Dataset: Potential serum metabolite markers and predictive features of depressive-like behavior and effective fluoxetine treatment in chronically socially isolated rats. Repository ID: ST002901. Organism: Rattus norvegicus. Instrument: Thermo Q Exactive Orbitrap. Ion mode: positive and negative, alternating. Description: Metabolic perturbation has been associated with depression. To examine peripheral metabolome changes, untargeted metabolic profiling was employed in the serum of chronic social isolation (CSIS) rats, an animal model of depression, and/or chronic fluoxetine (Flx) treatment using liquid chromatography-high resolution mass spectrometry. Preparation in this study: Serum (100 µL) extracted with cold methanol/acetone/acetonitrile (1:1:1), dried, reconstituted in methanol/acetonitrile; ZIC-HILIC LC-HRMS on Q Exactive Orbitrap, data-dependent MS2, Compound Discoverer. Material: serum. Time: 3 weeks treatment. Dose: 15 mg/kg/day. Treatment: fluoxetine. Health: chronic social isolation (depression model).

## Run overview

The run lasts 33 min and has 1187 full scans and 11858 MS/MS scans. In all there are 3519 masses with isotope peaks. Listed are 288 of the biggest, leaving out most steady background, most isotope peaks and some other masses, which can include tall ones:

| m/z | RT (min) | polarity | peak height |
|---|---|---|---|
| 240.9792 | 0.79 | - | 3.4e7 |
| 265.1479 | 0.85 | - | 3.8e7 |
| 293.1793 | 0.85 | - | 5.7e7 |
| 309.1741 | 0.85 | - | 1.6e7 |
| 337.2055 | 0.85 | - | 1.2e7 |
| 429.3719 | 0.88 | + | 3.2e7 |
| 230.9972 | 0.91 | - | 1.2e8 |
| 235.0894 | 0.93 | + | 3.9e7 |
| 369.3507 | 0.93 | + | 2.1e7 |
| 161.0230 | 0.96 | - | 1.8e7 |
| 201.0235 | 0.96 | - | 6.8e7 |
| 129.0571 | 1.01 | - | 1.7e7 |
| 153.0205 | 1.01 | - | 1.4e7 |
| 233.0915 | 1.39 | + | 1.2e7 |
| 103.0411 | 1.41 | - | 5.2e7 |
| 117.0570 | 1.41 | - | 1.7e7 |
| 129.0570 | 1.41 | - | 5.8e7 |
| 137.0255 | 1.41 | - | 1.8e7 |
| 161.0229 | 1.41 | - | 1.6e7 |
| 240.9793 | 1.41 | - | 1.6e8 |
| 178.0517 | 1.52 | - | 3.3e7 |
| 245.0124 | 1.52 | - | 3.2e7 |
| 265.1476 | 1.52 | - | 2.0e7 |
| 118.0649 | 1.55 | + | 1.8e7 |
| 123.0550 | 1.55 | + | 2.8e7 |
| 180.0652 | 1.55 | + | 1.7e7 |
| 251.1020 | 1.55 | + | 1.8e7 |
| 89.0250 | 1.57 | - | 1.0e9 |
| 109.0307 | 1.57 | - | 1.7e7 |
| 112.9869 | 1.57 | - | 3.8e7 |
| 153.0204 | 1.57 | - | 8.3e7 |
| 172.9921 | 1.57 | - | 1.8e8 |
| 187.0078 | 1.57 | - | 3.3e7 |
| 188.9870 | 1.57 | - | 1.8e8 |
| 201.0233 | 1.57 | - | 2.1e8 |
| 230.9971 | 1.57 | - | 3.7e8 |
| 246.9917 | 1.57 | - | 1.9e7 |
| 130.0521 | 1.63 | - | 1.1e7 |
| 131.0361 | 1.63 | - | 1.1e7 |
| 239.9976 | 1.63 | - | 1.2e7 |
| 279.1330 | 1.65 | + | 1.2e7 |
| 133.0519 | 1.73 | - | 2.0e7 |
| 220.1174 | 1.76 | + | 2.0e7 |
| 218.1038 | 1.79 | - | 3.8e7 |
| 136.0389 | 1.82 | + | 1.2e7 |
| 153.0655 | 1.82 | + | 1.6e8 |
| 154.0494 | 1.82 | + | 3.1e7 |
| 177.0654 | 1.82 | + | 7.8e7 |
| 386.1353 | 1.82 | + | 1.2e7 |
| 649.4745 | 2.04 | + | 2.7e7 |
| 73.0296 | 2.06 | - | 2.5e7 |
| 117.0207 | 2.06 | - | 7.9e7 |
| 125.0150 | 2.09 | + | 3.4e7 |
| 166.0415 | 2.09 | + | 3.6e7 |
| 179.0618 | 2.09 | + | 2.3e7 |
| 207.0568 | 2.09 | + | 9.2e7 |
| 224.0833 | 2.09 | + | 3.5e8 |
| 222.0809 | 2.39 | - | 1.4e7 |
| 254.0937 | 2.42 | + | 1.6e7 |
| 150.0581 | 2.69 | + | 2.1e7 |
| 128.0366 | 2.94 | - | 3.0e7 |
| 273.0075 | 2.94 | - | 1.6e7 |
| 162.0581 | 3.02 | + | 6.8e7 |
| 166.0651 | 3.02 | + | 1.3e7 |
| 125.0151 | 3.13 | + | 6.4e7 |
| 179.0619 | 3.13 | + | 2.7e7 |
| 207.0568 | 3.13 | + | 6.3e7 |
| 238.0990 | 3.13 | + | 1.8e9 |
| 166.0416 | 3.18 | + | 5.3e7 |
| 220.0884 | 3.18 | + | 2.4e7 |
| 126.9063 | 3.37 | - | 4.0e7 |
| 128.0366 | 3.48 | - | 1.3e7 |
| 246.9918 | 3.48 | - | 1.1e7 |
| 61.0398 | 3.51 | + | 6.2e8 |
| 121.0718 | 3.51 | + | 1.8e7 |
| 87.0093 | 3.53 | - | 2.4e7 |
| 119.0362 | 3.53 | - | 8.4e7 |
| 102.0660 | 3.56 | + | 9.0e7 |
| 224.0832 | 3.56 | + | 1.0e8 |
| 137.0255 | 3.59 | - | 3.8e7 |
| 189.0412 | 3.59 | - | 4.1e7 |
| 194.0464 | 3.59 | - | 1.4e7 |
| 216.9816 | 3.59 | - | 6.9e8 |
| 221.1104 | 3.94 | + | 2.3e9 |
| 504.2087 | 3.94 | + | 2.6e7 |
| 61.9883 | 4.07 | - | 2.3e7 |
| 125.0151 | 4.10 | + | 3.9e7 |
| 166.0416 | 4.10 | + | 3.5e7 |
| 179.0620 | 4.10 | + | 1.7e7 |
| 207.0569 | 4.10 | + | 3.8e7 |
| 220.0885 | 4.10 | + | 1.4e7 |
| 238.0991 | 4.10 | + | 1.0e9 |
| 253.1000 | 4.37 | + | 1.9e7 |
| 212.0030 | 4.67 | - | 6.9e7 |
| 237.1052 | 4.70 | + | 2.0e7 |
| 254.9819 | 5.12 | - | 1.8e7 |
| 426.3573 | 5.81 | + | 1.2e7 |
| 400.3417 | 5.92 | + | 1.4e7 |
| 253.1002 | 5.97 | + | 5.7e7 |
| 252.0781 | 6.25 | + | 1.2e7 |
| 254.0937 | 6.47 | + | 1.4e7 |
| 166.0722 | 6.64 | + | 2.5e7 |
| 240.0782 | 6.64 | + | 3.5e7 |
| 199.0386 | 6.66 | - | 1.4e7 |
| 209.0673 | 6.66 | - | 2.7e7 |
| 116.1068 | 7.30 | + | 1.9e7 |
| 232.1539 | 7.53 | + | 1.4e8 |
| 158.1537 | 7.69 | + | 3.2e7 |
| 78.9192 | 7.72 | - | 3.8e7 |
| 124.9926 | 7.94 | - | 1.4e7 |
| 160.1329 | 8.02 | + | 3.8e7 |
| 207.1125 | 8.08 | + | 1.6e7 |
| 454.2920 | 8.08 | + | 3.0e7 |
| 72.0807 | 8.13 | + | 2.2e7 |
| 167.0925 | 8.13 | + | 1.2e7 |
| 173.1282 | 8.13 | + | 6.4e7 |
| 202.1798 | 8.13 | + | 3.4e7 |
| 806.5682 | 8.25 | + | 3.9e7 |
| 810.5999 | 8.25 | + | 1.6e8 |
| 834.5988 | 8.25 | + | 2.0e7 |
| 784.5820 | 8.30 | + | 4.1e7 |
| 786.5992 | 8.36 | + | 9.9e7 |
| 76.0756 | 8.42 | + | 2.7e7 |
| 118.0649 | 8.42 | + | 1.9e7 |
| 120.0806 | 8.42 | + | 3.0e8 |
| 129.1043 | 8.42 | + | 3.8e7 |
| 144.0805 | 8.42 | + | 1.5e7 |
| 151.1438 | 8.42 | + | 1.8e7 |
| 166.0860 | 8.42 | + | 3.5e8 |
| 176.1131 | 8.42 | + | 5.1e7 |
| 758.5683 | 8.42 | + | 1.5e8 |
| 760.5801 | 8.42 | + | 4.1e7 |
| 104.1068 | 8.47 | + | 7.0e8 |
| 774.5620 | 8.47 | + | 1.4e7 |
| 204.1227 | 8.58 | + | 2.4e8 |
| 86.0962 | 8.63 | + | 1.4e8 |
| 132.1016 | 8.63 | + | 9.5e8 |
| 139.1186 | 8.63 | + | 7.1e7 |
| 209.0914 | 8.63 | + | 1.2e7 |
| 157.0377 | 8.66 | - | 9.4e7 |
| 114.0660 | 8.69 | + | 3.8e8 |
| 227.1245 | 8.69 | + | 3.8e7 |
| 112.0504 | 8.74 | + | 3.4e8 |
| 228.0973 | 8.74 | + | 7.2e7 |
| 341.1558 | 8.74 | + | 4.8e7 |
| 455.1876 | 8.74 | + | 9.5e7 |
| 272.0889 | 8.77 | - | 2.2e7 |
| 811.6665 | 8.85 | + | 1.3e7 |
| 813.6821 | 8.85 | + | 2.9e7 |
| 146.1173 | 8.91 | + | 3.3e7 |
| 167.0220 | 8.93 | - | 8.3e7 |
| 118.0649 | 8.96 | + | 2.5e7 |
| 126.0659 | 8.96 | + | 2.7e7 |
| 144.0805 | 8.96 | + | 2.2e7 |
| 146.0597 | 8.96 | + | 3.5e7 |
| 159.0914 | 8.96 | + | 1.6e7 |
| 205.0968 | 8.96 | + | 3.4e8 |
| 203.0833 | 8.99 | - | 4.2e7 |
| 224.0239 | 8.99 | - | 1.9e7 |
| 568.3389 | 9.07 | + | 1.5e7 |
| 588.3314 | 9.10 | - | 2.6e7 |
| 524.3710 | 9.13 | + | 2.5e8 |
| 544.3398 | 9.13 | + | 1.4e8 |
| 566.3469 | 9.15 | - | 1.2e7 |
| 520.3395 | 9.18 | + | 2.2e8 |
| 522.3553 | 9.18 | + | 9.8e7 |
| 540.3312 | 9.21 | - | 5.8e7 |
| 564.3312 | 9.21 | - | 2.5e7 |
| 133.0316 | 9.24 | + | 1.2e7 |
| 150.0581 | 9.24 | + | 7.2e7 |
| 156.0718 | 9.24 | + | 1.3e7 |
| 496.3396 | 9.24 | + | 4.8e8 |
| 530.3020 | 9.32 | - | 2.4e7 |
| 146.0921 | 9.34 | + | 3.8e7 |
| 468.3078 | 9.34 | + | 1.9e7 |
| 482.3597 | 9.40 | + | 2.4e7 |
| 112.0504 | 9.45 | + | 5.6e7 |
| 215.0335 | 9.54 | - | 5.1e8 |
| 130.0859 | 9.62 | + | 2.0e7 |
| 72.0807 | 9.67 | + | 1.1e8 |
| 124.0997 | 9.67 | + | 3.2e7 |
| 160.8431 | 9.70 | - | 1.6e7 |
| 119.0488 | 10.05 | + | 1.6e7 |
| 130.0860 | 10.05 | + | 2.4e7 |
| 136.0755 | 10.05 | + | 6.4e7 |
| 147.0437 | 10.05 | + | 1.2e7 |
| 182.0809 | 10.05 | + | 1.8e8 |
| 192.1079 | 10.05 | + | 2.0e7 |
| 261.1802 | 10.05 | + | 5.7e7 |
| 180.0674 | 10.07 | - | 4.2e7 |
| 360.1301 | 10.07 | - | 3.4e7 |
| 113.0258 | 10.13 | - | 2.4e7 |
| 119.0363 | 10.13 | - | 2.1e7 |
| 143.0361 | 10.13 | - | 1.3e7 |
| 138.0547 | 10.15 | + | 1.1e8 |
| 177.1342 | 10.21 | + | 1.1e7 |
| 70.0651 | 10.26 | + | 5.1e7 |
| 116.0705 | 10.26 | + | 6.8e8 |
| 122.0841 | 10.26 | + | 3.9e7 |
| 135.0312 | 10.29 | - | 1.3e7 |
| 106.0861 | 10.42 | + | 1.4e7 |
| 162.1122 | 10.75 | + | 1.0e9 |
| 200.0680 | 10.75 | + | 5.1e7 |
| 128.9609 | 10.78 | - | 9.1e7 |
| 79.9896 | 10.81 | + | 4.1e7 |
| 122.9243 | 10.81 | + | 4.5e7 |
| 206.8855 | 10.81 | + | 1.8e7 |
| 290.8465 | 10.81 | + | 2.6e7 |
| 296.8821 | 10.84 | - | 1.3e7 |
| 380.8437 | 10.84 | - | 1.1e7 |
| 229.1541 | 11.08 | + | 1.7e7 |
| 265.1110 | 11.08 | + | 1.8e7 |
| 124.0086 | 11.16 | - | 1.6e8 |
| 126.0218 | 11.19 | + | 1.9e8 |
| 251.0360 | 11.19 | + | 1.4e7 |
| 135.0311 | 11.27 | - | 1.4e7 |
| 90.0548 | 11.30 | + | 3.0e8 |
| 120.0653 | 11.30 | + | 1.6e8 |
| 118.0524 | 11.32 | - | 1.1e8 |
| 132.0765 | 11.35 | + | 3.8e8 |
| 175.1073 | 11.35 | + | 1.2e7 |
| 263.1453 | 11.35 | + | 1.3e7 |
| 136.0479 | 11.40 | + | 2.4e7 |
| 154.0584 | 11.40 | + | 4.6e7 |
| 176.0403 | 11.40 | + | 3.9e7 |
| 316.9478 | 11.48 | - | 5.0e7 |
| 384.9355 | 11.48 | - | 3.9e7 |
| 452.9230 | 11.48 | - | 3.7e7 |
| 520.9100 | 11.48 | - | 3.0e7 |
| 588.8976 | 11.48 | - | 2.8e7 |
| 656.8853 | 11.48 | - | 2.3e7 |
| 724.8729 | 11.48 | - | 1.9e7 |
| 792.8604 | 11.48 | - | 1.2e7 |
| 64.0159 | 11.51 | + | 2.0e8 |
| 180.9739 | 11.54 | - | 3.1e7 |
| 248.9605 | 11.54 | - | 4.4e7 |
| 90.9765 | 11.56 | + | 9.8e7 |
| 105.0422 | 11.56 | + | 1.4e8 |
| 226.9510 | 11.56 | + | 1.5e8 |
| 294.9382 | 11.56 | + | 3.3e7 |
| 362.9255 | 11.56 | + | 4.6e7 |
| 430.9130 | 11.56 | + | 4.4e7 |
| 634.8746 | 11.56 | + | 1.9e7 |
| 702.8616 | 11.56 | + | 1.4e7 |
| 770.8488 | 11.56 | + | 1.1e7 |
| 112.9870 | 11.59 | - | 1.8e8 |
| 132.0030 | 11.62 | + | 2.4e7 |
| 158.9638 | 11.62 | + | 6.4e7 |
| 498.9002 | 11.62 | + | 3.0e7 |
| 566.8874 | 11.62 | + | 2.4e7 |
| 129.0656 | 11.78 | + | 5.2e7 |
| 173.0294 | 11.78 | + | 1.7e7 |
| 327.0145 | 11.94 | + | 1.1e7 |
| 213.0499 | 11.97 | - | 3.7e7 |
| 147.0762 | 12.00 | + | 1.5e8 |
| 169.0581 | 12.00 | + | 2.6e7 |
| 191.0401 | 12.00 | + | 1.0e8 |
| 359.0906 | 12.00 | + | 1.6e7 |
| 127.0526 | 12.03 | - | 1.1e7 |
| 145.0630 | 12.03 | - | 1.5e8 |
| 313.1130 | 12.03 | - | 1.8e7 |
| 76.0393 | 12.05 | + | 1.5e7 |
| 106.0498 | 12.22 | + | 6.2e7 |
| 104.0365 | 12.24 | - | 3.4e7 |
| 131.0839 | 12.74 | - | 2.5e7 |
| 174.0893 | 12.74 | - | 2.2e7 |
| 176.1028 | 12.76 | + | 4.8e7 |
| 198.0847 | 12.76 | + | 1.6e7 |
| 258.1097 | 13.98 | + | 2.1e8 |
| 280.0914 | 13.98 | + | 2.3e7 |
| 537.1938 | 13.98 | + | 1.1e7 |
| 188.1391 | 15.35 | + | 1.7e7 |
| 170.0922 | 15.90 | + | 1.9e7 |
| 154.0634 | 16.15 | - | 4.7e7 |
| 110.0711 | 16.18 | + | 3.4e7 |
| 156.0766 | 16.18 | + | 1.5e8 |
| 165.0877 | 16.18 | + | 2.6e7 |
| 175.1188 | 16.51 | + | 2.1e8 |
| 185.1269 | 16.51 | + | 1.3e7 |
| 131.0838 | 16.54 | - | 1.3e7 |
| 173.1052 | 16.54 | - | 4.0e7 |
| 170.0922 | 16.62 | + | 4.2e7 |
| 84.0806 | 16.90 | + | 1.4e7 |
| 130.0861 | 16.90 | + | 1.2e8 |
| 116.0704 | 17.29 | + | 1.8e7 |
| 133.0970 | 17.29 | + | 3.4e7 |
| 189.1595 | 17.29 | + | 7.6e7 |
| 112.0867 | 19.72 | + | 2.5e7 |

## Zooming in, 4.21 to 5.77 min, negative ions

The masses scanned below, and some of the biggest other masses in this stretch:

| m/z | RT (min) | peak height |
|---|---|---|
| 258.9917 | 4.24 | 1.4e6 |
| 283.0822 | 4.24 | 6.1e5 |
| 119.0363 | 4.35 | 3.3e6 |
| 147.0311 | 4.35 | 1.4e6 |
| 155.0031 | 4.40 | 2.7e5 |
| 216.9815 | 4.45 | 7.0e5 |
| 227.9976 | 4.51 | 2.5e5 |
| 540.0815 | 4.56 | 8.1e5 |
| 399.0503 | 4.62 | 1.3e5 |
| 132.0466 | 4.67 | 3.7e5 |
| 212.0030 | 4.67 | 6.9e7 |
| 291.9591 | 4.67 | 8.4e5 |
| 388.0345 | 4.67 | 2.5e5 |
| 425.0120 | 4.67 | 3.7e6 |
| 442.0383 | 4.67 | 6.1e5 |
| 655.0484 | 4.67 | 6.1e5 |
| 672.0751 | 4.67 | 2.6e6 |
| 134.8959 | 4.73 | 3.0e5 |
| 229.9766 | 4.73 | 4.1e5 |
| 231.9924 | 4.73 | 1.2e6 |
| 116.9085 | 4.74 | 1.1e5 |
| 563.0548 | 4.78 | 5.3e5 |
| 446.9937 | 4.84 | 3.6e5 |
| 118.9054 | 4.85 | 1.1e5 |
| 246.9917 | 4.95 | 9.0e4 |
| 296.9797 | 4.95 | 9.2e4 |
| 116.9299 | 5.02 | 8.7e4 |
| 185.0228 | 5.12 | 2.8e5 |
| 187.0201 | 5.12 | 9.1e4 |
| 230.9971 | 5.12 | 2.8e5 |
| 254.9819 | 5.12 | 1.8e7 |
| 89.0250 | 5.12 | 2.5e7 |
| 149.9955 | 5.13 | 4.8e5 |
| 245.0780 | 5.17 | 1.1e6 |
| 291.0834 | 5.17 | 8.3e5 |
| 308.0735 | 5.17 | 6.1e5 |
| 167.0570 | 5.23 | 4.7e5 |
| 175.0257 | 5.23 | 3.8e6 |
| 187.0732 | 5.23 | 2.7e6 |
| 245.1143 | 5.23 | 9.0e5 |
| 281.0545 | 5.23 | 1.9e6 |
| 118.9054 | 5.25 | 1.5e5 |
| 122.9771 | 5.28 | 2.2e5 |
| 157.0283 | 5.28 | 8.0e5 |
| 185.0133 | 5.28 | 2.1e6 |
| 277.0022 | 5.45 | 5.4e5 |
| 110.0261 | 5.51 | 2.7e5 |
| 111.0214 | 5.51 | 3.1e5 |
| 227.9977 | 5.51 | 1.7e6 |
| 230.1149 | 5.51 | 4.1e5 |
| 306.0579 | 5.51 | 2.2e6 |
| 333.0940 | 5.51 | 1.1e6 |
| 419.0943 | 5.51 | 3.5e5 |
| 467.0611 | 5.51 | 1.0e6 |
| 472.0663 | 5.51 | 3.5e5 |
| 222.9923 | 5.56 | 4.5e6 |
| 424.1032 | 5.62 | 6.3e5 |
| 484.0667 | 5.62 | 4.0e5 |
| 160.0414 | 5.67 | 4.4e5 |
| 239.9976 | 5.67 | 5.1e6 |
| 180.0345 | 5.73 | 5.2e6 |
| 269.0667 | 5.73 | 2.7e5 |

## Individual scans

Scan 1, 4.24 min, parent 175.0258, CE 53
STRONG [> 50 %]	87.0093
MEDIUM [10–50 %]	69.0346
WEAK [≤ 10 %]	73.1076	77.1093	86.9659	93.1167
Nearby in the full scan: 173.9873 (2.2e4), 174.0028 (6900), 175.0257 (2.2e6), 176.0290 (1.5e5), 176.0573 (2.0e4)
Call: Possibly a dimer of the ion at 87.0093. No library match. No confident formula.

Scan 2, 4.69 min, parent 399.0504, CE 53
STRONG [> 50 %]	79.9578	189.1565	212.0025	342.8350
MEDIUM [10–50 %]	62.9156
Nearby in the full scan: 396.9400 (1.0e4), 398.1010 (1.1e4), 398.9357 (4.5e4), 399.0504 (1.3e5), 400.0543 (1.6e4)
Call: Reads as inorganic or metal-containing ion.

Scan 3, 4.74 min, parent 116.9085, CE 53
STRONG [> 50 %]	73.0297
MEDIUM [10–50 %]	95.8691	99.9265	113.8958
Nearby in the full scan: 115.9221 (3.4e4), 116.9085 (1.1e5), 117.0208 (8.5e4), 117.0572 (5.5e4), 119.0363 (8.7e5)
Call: Reads as inorganic or metal-containing ion. The spectrum may be mixed.

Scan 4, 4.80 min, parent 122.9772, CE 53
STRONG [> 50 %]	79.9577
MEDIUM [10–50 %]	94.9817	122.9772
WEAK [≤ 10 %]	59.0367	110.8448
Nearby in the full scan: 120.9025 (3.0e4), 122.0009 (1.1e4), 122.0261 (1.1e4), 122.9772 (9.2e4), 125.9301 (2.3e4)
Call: Reads as inorganic or metal-containing ion.

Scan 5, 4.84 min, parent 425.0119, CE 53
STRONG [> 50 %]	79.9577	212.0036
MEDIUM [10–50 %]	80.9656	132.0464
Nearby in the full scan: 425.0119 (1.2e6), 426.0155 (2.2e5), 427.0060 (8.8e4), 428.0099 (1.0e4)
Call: Tentative composition C16H13N2O8S2-.
Peaks: 212.0036 = C8H6NO4S-; 132.0464 = C8H6NO-; 80.9656 = HO3S-

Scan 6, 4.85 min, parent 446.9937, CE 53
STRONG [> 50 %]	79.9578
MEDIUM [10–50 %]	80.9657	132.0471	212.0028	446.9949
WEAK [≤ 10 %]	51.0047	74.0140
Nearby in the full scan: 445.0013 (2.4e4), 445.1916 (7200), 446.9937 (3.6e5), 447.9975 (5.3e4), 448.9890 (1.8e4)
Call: Reads as inorganic or metal-containing ion.

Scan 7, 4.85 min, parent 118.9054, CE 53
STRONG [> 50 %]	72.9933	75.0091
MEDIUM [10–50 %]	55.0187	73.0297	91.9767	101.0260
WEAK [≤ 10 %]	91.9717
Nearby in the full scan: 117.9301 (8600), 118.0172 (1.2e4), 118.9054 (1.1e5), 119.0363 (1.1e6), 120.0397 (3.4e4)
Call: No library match. No confident formula. The spectrum may be mixed.

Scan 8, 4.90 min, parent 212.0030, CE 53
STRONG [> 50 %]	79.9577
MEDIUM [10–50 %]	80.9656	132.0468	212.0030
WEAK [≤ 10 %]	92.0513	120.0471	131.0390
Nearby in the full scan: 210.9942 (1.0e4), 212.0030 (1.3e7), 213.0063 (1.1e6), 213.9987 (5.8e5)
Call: [M-H]- of C8H7NO4S; best candidate, uncertain: Indoxyl sulfate, O=S(=O)(O)Oc1c[nH]c2ccccc12.
Peaks: 212.0030 = precursor; 132.0468 = C8H6NO-; 80.9656 = HO3S-
Candidates for C8H7NO4S [M-H]-, with the chance of each: 64% Indoxyl sulfate, O=S(=O)(O)Oc1c[nH]c2ccccc12; 3% O=S(=O)(O)Oc1ccc2[nH]ccc2c1 (in silico); 33% other

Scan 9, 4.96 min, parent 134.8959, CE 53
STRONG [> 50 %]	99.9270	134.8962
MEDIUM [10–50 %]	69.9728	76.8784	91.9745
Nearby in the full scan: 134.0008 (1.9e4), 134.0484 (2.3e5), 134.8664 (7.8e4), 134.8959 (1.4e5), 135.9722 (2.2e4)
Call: Reads as inorganic or metal-containing ion.

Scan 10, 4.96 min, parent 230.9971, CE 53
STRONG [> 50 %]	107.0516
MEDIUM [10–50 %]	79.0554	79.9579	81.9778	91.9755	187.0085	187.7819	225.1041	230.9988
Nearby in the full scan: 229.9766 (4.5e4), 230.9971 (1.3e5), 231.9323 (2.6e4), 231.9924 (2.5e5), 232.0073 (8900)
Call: Likely 3-Hydroxyphenylaceitic acid sulfate, O=C(O)Cc1cccc(OS(=O)(=O)O)c1 (C8H8O6S, [M-H]-).
Peaks: 230.9988 = precursor; 187.0085 = C7H7O4S-; 107.0516 = C7H7O-; 79.0554 = C6H7-
Candidates for C8H8O6S [M-H]-, with the chance of each: 75% 3-Hydroxyphenylaceitic acid sulfate, O=C(O)Cc1cccc(OS(=O)(=O)O)c1; 25% other

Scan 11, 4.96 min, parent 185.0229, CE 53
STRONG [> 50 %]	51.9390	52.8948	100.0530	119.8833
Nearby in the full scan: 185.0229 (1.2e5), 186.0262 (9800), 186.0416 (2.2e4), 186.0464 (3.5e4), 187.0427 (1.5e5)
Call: Reads as inorganic or metal-containing ion.

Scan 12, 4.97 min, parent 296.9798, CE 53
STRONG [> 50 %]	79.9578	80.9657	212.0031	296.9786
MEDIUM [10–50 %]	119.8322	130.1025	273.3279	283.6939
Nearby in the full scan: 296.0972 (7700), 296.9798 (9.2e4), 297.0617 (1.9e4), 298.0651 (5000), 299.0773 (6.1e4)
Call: Reads as inorganic or metal-containing ion.

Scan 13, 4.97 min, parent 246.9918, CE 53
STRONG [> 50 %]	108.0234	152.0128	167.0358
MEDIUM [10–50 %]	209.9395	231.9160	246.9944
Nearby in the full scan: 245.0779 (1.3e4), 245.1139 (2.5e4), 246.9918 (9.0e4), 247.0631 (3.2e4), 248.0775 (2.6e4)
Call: Tentatively vanillic acid sulfateacid lactone, COc1cc(C(=O)O)ccc1OS(=O)(=O)O or a related isomer (C8H8O7S, [M-H]-).

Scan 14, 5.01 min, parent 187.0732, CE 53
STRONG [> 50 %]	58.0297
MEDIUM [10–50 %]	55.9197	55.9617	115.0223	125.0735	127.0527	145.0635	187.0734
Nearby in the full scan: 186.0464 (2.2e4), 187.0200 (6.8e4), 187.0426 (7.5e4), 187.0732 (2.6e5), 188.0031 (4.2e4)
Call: The ion is C7H11N2O4-.
Peaks: 187.0734 = precursor; 127.0527 = C5H7N2O2-; 58.0297 = C2H4NO-

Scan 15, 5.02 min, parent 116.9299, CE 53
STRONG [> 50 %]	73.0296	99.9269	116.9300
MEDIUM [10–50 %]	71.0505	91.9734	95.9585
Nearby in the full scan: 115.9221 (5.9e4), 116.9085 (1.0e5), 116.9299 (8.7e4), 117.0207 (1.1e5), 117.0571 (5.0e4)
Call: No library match. No confident formula. The spectrum may be mixed.

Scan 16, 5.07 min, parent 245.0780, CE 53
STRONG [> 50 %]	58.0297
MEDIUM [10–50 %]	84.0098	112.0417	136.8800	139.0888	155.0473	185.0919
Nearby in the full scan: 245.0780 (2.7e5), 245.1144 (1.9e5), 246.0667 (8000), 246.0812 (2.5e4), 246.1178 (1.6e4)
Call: Tentative composition C9H13N2O6-.
Peaks: 155.0473 = C6H7N2O3-; 139.0888 = C7H11N2O-; 112.0417 = C5H6NO2-; 84.0098 = C3H2NO2-; 58.0297 = C2H4NO-
Candidates for C9H14N2O6 [M-H]-, with the chance of each: 30% 5,6-Dihydrouridine, O=C1CCN(C2OC(CO)C(O)C2O)C(=O)N1; 70% other

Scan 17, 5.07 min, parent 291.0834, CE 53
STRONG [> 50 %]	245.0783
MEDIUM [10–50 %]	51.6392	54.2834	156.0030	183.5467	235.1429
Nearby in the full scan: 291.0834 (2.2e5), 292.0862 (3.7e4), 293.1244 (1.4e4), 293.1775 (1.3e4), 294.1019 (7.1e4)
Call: Comes out with scan 16, and together they fit one molecule, C9H14N2O6, as [M-H]- there and [M+HCOO]- here. Without that clue: Tentative composition C16H13F2O3-. Some main peaks are unassigned, so the spectrum may be mixed.

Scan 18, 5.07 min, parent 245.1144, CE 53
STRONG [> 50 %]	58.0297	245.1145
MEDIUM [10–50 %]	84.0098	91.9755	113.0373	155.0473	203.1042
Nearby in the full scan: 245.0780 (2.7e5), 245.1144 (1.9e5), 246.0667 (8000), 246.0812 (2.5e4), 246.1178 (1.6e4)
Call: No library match. No confident formula. The spectrum may be mixed.

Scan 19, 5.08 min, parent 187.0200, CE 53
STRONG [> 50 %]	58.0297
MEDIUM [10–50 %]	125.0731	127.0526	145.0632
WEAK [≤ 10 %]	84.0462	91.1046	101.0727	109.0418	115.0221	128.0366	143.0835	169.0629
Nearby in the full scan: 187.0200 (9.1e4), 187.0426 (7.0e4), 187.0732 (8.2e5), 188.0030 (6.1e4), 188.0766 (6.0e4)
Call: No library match. No confident formula. The spectrum may be mixed.

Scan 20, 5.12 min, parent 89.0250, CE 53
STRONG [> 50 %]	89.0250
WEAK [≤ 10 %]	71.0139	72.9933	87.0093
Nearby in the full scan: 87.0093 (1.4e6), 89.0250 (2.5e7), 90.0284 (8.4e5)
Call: Ion C3H5O3-, likely [M-H]- of C3H6O3; structure open.
Peaks: 89.0250 = precursor; 72.9933 = C2HO3-; 71.0139 = C3H3O2-
Candidates for C3H6O3 [M-H]-, with the chance of each: 12% Lactic acid, CC(O)C(=O)O; 8% 1,1-dihydroxypropan-2-one, CC(=O)C(O)O; 6% Dihydroxyacetone, O=C(CO)CO; 5% prop-2-ene-1,1,2-triol, C=C(O)C(O)O; 4% 3,3-dihydroxypropanal, O=CCC(O)O; 65% other

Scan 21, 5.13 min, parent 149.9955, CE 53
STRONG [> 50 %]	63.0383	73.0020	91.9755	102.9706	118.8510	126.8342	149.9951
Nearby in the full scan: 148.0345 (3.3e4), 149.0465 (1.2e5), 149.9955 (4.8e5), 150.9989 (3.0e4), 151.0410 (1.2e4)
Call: Reads as inorganic or metal-containing ion.

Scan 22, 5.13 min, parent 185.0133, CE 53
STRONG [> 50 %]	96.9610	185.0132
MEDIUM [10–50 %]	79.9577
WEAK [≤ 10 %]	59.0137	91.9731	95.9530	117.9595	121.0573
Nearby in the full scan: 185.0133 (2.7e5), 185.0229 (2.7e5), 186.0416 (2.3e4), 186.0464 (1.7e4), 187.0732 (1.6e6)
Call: Reads as inorganic or metal-containing ion.

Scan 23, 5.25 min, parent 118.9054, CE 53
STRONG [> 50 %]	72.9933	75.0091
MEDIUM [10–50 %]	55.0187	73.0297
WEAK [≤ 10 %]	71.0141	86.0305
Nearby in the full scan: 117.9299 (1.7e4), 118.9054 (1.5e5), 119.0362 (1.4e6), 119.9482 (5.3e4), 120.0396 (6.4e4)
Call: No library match. No confident formula. The spectrum may be mixed.

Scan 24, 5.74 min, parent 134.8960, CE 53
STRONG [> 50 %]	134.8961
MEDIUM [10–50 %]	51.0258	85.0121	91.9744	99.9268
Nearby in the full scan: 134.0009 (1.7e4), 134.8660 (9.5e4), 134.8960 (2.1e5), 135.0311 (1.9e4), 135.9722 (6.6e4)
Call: Reads as inorganic or metal-containing ion.

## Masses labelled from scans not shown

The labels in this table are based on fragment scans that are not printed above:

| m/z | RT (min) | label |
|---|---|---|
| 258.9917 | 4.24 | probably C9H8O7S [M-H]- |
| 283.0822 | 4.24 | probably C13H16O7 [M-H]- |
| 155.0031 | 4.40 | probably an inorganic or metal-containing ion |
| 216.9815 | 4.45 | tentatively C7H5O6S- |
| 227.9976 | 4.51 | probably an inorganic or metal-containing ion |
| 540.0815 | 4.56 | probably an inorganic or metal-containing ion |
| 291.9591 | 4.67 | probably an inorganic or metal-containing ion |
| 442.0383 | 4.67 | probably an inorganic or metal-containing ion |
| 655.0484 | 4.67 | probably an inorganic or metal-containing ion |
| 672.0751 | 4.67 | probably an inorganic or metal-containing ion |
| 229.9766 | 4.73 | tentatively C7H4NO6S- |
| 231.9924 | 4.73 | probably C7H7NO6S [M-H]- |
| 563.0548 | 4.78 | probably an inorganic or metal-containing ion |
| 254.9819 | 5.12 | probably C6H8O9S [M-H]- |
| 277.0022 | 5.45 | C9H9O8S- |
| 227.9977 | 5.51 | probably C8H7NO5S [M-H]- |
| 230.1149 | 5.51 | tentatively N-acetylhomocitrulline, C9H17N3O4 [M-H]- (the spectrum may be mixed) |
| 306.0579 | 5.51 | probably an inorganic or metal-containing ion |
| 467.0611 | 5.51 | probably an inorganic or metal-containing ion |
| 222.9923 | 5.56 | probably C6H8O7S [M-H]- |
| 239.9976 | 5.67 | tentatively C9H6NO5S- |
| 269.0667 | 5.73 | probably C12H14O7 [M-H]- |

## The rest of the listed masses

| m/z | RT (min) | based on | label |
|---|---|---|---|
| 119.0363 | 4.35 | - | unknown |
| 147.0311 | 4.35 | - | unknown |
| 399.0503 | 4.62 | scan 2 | probably an inorganic or metal-containing ion |
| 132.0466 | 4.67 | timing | probably an in-source fragment of the molecule that gives 212.0030 (tentatively Indoxyl sulfate) |
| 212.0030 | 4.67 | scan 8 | tentatively Indoxyl sulfate, C8H7NO4S [M-H]- |
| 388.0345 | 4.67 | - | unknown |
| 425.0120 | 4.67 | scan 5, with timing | probably [2M-H]- of the molecule that gives 212.0030 (tentatively Indoxyl sulfate) |
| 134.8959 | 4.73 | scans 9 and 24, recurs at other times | probably an inorganic or metal-containing ion (perhaps background, or a peak's tail) |
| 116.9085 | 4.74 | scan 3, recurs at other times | probably an inorganic or metal-containing ion (perhaps background, or a peak's tail) |
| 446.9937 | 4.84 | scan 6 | probably an inorganic or metal-containing ion |
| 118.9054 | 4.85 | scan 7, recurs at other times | unknown (perhaps background, or a peak's tail) |
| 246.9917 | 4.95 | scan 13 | tentatively vanillic acid sulfateacid lactone or an isomer, C8H8O7S [M-H]- |
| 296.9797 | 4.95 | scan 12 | probably an inorganic or metal-containing ion |
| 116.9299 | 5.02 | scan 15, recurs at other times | unknown (perhaps background, or a peak's tail) |
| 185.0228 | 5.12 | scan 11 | probably an inorganic or metal-containing ion |
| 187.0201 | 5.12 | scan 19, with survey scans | probably an isotope peak of 185.0228 |
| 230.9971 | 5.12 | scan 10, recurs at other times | likely 3-Hydroxyphenylaceitic acid sulfate, C8H8O6S [M-H]- (perhaps background, or a peak's tail) |
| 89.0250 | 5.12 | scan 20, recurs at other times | probably C3H6O3 [M-H]- (perhaps background, or a peak's tail) |
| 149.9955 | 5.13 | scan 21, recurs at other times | probably an inorganic or metal-containing ion (perhaps background, or a peak's tail) |
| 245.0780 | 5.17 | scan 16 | tentatively C9H13N2O6-, which with 281.0545 and 308.0735 fits [M-H]- of C9H14N2O6 |
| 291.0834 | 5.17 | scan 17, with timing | tentatively C16H13F2O3- (the spectrum may be mixed), though it may just be [M+HCOO]- of the molecule that gives 245.0780 (tentatively C9H14N2O6) |
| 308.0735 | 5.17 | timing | probably [M+NO3]- of the molecule that gives 245.0780 (tentatively C9H14N2O6) |
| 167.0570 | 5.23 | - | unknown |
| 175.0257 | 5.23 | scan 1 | unknown |
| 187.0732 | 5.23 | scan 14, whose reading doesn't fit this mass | unknown |
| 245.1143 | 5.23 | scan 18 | unknown |
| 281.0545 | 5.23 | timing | probably [M+Cl]- of the molecule that gives 245.0780 (tentatively C9H14N2O6) |
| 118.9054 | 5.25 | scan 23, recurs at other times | unknown (perhaps background, or a peak's tail) |
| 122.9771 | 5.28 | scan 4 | probably an inorganic or metal-containing ion |
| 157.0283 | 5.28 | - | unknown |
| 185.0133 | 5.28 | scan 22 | probably an inorganic or metal-containing ion |
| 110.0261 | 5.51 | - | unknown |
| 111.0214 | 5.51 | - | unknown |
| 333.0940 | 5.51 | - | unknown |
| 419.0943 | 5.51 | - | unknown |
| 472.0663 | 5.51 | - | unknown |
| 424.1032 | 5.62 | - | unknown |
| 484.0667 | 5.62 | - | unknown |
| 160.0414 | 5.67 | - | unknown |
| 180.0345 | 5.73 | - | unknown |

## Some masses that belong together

- At 4.67 min, 3 masses probably come from one molecule, tentatively Indoxyl sulfate (C8H7NO4S): 212.0030 [M-H]-, 425.0120 [2M-H]- and 132.0466 fragment.
- At 5.17 min, 3 masses probably come from one molecule, C9H14N2O6: 245.0780 [M-H]-, 281.0545 [M+Cl]- and 308.0735 [M+NO3]-.